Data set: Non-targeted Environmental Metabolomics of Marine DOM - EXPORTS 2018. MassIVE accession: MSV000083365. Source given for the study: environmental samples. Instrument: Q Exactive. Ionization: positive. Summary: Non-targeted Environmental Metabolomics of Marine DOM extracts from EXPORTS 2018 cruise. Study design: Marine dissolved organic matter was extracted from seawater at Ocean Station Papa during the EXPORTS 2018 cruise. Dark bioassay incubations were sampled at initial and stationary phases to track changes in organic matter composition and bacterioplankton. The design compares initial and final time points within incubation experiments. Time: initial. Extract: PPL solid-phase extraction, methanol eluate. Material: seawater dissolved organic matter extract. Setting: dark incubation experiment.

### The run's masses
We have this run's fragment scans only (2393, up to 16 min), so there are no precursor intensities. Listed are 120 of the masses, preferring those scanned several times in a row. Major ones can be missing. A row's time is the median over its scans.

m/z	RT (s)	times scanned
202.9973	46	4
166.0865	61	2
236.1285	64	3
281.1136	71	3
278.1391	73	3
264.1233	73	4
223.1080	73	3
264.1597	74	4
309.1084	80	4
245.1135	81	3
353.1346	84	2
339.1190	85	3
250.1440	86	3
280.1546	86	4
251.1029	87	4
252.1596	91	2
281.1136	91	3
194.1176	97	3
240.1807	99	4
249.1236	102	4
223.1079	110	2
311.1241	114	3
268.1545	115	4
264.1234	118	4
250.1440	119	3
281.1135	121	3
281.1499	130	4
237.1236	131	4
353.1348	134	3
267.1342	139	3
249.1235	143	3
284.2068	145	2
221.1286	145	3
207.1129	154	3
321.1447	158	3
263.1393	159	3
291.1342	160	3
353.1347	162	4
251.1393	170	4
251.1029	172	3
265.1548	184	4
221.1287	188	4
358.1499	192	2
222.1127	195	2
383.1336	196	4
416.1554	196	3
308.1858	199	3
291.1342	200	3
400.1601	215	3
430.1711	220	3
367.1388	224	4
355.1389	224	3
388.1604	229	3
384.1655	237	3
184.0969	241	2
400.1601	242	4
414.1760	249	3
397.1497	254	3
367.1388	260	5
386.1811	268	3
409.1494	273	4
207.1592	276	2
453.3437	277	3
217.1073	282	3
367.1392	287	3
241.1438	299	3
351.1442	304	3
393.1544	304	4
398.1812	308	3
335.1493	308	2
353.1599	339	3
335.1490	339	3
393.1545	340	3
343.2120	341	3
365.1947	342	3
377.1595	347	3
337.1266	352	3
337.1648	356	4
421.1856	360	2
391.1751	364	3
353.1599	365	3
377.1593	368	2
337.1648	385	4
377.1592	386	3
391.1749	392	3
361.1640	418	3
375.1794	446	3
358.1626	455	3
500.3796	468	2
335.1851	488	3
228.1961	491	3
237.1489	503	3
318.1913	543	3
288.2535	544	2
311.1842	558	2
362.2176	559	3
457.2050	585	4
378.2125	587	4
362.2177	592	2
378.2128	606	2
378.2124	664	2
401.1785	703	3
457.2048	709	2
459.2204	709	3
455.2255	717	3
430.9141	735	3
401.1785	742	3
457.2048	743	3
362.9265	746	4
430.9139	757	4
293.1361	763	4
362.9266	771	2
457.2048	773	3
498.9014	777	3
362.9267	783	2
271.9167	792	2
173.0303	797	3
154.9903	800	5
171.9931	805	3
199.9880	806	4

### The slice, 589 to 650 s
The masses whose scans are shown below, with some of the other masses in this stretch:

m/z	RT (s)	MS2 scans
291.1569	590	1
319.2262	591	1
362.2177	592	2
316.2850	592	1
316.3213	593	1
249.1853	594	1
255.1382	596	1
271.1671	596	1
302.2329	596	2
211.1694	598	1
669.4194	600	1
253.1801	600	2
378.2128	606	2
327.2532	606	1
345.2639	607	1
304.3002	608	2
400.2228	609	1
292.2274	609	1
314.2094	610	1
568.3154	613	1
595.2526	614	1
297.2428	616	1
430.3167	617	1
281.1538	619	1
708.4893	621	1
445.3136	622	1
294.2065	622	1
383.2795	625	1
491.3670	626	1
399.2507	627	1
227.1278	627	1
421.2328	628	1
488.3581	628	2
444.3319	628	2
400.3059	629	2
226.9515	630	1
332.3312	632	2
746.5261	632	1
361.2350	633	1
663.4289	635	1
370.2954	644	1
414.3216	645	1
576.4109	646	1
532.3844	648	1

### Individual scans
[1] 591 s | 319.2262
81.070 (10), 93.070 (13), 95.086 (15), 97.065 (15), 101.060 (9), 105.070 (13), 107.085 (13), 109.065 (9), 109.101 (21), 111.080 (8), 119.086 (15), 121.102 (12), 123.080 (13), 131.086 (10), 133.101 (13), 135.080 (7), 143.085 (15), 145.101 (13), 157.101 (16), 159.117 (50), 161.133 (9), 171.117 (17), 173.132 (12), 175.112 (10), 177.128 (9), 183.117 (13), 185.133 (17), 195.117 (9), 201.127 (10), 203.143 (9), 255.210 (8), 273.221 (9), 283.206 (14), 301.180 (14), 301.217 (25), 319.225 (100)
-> Fragment formulas: 301.217 C20H29O2+, 185.133 C14H17+, 171.117 C13H15+, 159.117 C12H15+, 157.101 C12H13+, 109.101 C8H13+. Ion formula C20H31O3+; adduct and structure open. Estimated probability 0.99.

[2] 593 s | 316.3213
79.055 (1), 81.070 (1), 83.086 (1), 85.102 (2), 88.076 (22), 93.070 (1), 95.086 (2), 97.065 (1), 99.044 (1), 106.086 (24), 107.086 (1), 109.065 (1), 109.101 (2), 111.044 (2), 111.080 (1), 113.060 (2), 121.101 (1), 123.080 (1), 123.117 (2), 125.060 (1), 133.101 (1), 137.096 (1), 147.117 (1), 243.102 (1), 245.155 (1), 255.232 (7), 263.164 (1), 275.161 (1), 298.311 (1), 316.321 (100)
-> Peaks explained: 123.117 C9H15+, 95.086 C7H11+, 85.102 C6H13+. Ion formula C19H42NO2+; adduct and structure open. Estimated probability 1.00.

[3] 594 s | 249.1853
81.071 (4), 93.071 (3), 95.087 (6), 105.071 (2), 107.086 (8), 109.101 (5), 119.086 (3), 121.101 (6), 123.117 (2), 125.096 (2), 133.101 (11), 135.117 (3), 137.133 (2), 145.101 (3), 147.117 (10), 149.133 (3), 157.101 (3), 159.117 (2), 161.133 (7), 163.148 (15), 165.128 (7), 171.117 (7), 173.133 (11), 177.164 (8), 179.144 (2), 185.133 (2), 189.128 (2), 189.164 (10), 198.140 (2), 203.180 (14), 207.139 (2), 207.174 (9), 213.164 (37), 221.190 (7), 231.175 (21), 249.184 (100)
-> Fragments: 231.175 C16H23O+, 213.164 C16H21+. C16H25O2+; most likely C16H24O2 as [M+H]+. No structure assigned. Estimated probability 0.77.

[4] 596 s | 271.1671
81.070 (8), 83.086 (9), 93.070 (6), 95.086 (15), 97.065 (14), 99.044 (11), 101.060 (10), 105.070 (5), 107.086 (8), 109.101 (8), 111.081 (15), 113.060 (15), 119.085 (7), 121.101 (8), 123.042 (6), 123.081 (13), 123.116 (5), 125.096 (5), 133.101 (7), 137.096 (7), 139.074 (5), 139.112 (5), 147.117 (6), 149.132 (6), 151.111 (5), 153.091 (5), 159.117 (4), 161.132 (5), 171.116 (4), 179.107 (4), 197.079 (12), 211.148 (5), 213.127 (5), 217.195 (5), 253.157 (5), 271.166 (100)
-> Elutes with scan 3, and the two masses fit one molecule, C16H24O2, as [M+H]+ there and [M+Na]+ here. The ion is then C16H24NaO2+.

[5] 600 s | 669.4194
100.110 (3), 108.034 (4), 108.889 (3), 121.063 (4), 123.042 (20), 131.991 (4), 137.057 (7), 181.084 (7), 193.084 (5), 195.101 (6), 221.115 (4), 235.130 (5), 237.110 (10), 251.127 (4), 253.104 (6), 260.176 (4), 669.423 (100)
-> Tentatively Oxtoxynol-10, CC(C)(C)CC(C)(C)c1ccc(OCCOCCOCCOCCOCCOCCOCCOCCOCCOCCO)cc1 (C34H62O11, [M+Na]+). Estimated probability 0.56. Likely class: Benzene and substituted derivatives. This ion alone may not settle the call.

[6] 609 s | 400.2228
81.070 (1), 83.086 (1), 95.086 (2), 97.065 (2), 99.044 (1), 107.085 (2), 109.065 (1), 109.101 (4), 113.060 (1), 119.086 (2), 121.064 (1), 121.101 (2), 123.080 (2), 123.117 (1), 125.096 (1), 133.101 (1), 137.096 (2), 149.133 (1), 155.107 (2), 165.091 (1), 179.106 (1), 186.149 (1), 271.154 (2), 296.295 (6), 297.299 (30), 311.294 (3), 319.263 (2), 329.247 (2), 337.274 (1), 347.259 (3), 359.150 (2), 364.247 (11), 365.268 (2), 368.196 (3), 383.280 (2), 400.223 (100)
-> Neutral losses: HCl to 364.247. By mass alone: 155.107 C9H15O2+, 137.096 C9H13O+, 109.101 C8H13+, 107.085 C8H11+, 95.086 C7H11+. No formula scored well. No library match.

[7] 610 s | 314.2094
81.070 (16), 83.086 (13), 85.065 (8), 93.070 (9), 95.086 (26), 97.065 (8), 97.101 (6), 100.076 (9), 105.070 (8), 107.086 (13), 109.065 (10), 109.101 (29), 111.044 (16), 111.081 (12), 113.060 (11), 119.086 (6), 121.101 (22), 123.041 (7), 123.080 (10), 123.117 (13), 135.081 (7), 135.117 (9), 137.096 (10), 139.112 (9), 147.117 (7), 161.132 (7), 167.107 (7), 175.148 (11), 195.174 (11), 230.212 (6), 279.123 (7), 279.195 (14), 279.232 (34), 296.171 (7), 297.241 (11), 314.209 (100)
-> Tentative composition C18H29NNaO2+. This ion alone may not settle the call. Estimated probability 0.82.

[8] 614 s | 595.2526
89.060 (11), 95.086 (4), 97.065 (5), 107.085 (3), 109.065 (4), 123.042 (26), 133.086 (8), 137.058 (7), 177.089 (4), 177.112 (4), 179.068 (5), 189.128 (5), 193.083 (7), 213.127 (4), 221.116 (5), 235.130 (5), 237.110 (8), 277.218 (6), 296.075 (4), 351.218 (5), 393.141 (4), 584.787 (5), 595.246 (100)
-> By mass alone: 133.086 C6H13O3+, 109.065 C7H9O+, 97.065 C6H9O+, 95.086 C7H11+, 89.060 C4H9O2+. Often a marker: 133.086 (polyethylene glycol unit), 89.060 (polyethylene glycol unit); isomers are possible. No formula scored well. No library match.

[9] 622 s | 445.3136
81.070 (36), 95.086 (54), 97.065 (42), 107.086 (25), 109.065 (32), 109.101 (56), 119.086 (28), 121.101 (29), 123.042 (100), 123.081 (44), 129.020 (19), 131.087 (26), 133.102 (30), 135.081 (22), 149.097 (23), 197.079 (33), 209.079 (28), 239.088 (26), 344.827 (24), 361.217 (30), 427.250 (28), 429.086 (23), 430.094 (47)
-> By mass alone: 121.101 C9H13+, 109.101 C8H13+, 109.065 C7H9O+, 97.065 C6H9O+, 95.086 C7H11+. Ranked ion formulas (unconfirmed): C22H46NaO7+ 0.10. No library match.

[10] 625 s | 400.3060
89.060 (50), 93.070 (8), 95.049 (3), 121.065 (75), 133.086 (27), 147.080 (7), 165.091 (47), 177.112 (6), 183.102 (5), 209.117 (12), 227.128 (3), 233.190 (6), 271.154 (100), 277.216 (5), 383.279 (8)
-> Assigned ions: 383.279 C22H39O5+, 271.154 C14H23O5+, 209.117 C12H17O3+, 165.091 C10H13O2+, 121.065 C8H9O+, 93.070 C7H9+. [M+NH4]+ of C22H38O5, probably Triton X-45(n=4), CC(C)(C)CC(C)(C)c1ccc(OCCOCCOCCOCCO)cc1. Estimated probability 0.79.
Ranked candidates for C22H38O5 [M+NH4]+: 0.79 Triton X-45(n=4), CC(C)(C)CC(C)(C)c1ccc(OCCOCCOCCOCCO)cc1; 0.21 none of these

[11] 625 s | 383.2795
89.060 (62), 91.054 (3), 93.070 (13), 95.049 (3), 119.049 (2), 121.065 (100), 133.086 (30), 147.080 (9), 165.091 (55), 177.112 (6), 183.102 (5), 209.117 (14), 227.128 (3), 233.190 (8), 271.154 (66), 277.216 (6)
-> Appears at about the same time as scan 10, and the two masses fit one molecule, C22H38O5, as [M+NH4]+ there and [M+H]+ here. That would make the ion C22H39O5+.

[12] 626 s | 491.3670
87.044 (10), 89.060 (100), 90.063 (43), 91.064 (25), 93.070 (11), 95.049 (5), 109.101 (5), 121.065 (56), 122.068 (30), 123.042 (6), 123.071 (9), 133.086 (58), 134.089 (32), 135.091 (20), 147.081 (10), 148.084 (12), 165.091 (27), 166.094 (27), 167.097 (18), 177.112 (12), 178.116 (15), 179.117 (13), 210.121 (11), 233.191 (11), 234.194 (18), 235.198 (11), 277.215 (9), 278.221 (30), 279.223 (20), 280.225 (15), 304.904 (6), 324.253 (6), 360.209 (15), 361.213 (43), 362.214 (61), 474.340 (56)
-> Neutral losses: NH3 to 474.340. By mass alone: 165.091 C10H13O2+, 133.086 C6H13O3+, 121.065 C8H9O+, 93.070 C7H9+, 89.060 C4H9O2+. Often a marker: 133.086 (polyethylene glycol unit), 89.060 (polyethylene glycol unit); isomers are possible. No formula scored well. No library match.

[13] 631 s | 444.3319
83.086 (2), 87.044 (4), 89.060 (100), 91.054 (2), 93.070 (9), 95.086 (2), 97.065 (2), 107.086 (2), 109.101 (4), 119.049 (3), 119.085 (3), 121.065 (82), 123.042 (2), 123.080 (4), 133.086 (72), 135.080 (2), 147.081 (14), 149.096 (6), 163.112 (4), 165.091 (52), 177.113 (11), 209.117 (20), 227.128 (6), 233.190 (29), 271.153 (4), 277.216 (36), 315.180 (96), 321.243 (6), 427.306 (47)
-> Neutral losses: NH3 to 427.306. Fragments: 315.180 C16H27O6+, 165.091 C10H13O2+, 121.065 C8H9O+. [M+NH4]+ of C24H42O6, probably CC(C)(C)CC(C)(C)c1ccc(OCCOCCOCCOCCOCCO)cc1. Estimated probability 0.76. Likely class: Benzene and substituted derivatives.
Ranked candidates for C24H42O6 [M+NH4]+: 0.76 CC(C)(C)CC(C)(C)c1ccc(OCCOCCOCCOCCOCCO)cc1; 0.24 none of these

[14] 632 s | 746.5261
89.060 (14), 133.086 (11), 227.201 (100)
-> [M+NH4]+ of C36H72O14; a weak lead is CCCCCCCCCCCC(=O)OCCOCCOCCOCCOCCOCCOCCOCCOCCOCCOCCOCCO or something close to it. Estimated probability 0.70.

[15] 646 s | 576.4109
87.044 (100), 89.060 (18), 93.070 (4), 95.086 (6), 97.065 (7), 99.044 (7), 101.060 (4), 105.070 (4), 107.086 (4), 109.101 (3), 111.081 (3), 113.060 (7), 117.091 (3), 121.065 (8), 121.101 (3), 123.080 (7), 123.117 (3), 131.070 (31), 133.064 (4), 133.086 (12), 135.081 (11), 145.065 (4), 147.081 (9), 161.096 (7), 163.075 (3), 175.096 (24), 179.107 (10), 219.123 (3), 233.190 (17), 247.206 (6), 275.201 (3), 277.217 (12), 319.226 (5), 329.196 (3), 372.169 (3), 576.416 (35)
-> [M+NH4]+ of C30H54O9; a weak lead is CCCCCCCCc1ccc(OCCOCCOCCOCCOCCOCCOCCOCCO)cc1 or something close to it. Estimated probability 0.51.
Ranked candidates for C30H54O9 [M+NH4]+: 0.13 CCCCCCCCc1ccc(OCCOCCOCCOCCOCCOCCOCCOCCO)cc1; 0.07 CCCCCCCCc1ccccc1OCCOCCOCCOCCOCCOCCOCCOCCO; 0.03 Anapoe-X-114, CC(C)(C)CC(C)(C)c1ccc(OCCOCCOCCOCCOCCOCCOCCOCCO)cc1; 0.77 none of these

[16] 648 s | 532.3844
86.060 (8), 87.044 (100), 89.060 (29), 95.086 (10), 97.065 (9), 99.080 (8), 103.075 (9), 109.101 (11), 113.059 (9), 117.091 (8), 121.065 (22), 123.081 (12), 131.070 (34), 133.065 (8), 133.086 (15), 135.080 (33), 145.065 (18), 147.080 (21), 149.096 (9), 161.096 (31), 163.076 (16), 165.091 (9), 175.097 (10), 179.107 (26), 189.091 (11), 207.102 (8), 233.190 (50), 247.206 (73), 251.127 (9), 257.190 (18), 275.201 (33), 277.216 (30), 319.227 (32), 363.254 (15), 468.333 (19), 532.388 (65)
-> Assigned product ions: 275.201 C18H27O2+, 247.206 C17H27O+, 233.190 C16H25O+, 135.080 C9H11O+, 131.070 C6H11O3+, 87.044 C4H7O2+. Tentative composition C28H54NO8+. Estimated probability 0.53.
Ranked candidates for C28H50O8 [M+NH4]+: 0.09 CC(C)(C)CC(C)(C)c1ccc(OCCOCCOCCOCCOCCOCCOCCO)cc1; 0.06 CCCCCCCCc1ccc(OCCOCCOCCOCCOCCOCCOCCO)cc1; 0.85 none of these

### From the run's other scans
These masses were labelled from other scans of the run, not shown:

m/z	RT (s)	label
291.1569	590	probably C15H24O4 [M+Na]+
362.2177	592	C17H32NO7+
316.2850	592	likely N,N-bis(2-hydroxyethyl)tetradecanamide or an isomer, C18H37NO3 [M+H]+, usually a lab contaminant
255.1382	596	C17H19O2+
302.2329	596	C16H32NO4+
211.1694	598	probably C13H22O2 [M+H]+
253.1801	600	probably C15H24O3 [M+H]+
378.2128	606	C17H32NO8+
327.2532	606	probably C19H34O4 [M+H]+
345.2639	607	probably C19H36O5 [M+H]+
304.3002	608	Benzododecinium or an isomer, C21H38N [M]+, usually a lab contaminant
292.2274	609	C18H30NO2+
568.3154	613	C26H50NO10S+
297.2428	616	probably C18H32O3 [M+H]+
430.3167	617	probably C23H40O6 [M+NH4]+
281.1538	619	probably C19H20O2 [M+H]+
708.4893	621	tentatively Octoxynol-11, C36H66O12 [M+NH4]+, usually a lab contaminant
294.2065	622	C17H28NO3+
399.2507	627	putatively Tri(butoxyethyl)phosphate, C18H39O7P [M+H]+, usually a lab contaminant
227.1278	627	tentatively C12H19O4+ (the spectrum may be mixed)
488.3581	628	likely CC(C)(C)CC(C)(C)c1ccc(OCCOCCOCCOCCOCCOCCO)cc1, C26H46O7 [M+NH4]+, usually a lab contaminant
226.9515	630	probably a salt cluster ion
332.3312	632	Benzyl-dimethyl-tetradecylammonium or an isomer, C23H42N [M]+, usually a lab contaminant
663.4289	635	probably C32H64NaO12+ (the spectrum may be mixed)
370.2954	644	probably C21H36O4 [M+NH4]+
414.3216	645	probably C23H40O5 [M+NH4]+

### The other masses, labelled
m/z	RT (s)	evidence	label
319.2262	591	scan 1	C20H31O3+
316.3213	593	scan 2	C19H42NO2+
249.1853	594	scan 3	probably C16H24O2 [M+H]+
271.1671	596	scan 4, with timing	probably [M+Na]+ of the molecule that gives 249.1853 (C16H24O2)
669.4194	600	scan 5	tentatively Oxtoxynol-10, C34H62O11 [M+Na]+, usually a lab contaminant
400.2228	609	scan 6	unassigned
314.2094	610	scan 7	tentatively C18H29NNaO2+
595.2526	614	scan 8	unassigned
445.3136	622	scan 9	unassigned
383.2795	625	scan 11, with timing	probably [M+H]+ of the molecule that gives 400.3059 (likely Triton X-45(n=4)), usually a lab contaminant
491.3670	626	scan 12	unassigned
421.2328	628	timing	probably [M+Na]+ of the molecule that gives 399.2507 (putatively Tri(butoxyethyl)phosphate), usually a lab contaminant
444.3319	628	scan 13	likely CC(C)(C)CC(C)(C)c1ccc(OCCOCCOCCOCCOCCO)cc1, C24H42O6 [M+NH4]+, usually a lab contaminant
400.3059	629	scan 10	likely Triton X-45(n=4), C22H38O5 [M+NH4]+, usually a lab contaminant
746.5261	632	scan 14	tentatively CCCCCCCCCCCC(=O)OCCOCCOCCOCCOCCOCCOCCOCCOCCOCCOCCOCCO or an isomer, C36H72O14 [M+NH4]+, usually a lab contaminant
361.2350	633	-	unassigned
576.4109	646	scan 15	tentatively CCCCCCCCc1ccc(OCCOCCOCCOCCOCCOCCOCCOCCO)cc1 or an isomer, C30H54O9 [M+NH4]+, usually a lab contaminant
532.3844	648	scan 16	tentatively C28H54NO8+, in a PEG-type series, so probably a contaminant

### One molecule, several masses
- At 594 s, 2 masses probably come from one molecule, C16H24O2: 249.1853 [M+H]+ and 271.1671 [M+Na]+.
- At 627 s, 2 masses probably come from one molecule, putatively Tri(butoxyethyl)phosphate (C18H39O7P), usually a lab contaminant: 399.2507 [M+H]+ and 421.2328 [M+Na]+.
- At 629 s, 2 masses probably come from one molecule, likely Triton X-45(n=4) (C22H38O5), usually a lab contaminant: 400.3059 [M+NH4]+ and 383.2795 [M+H]+.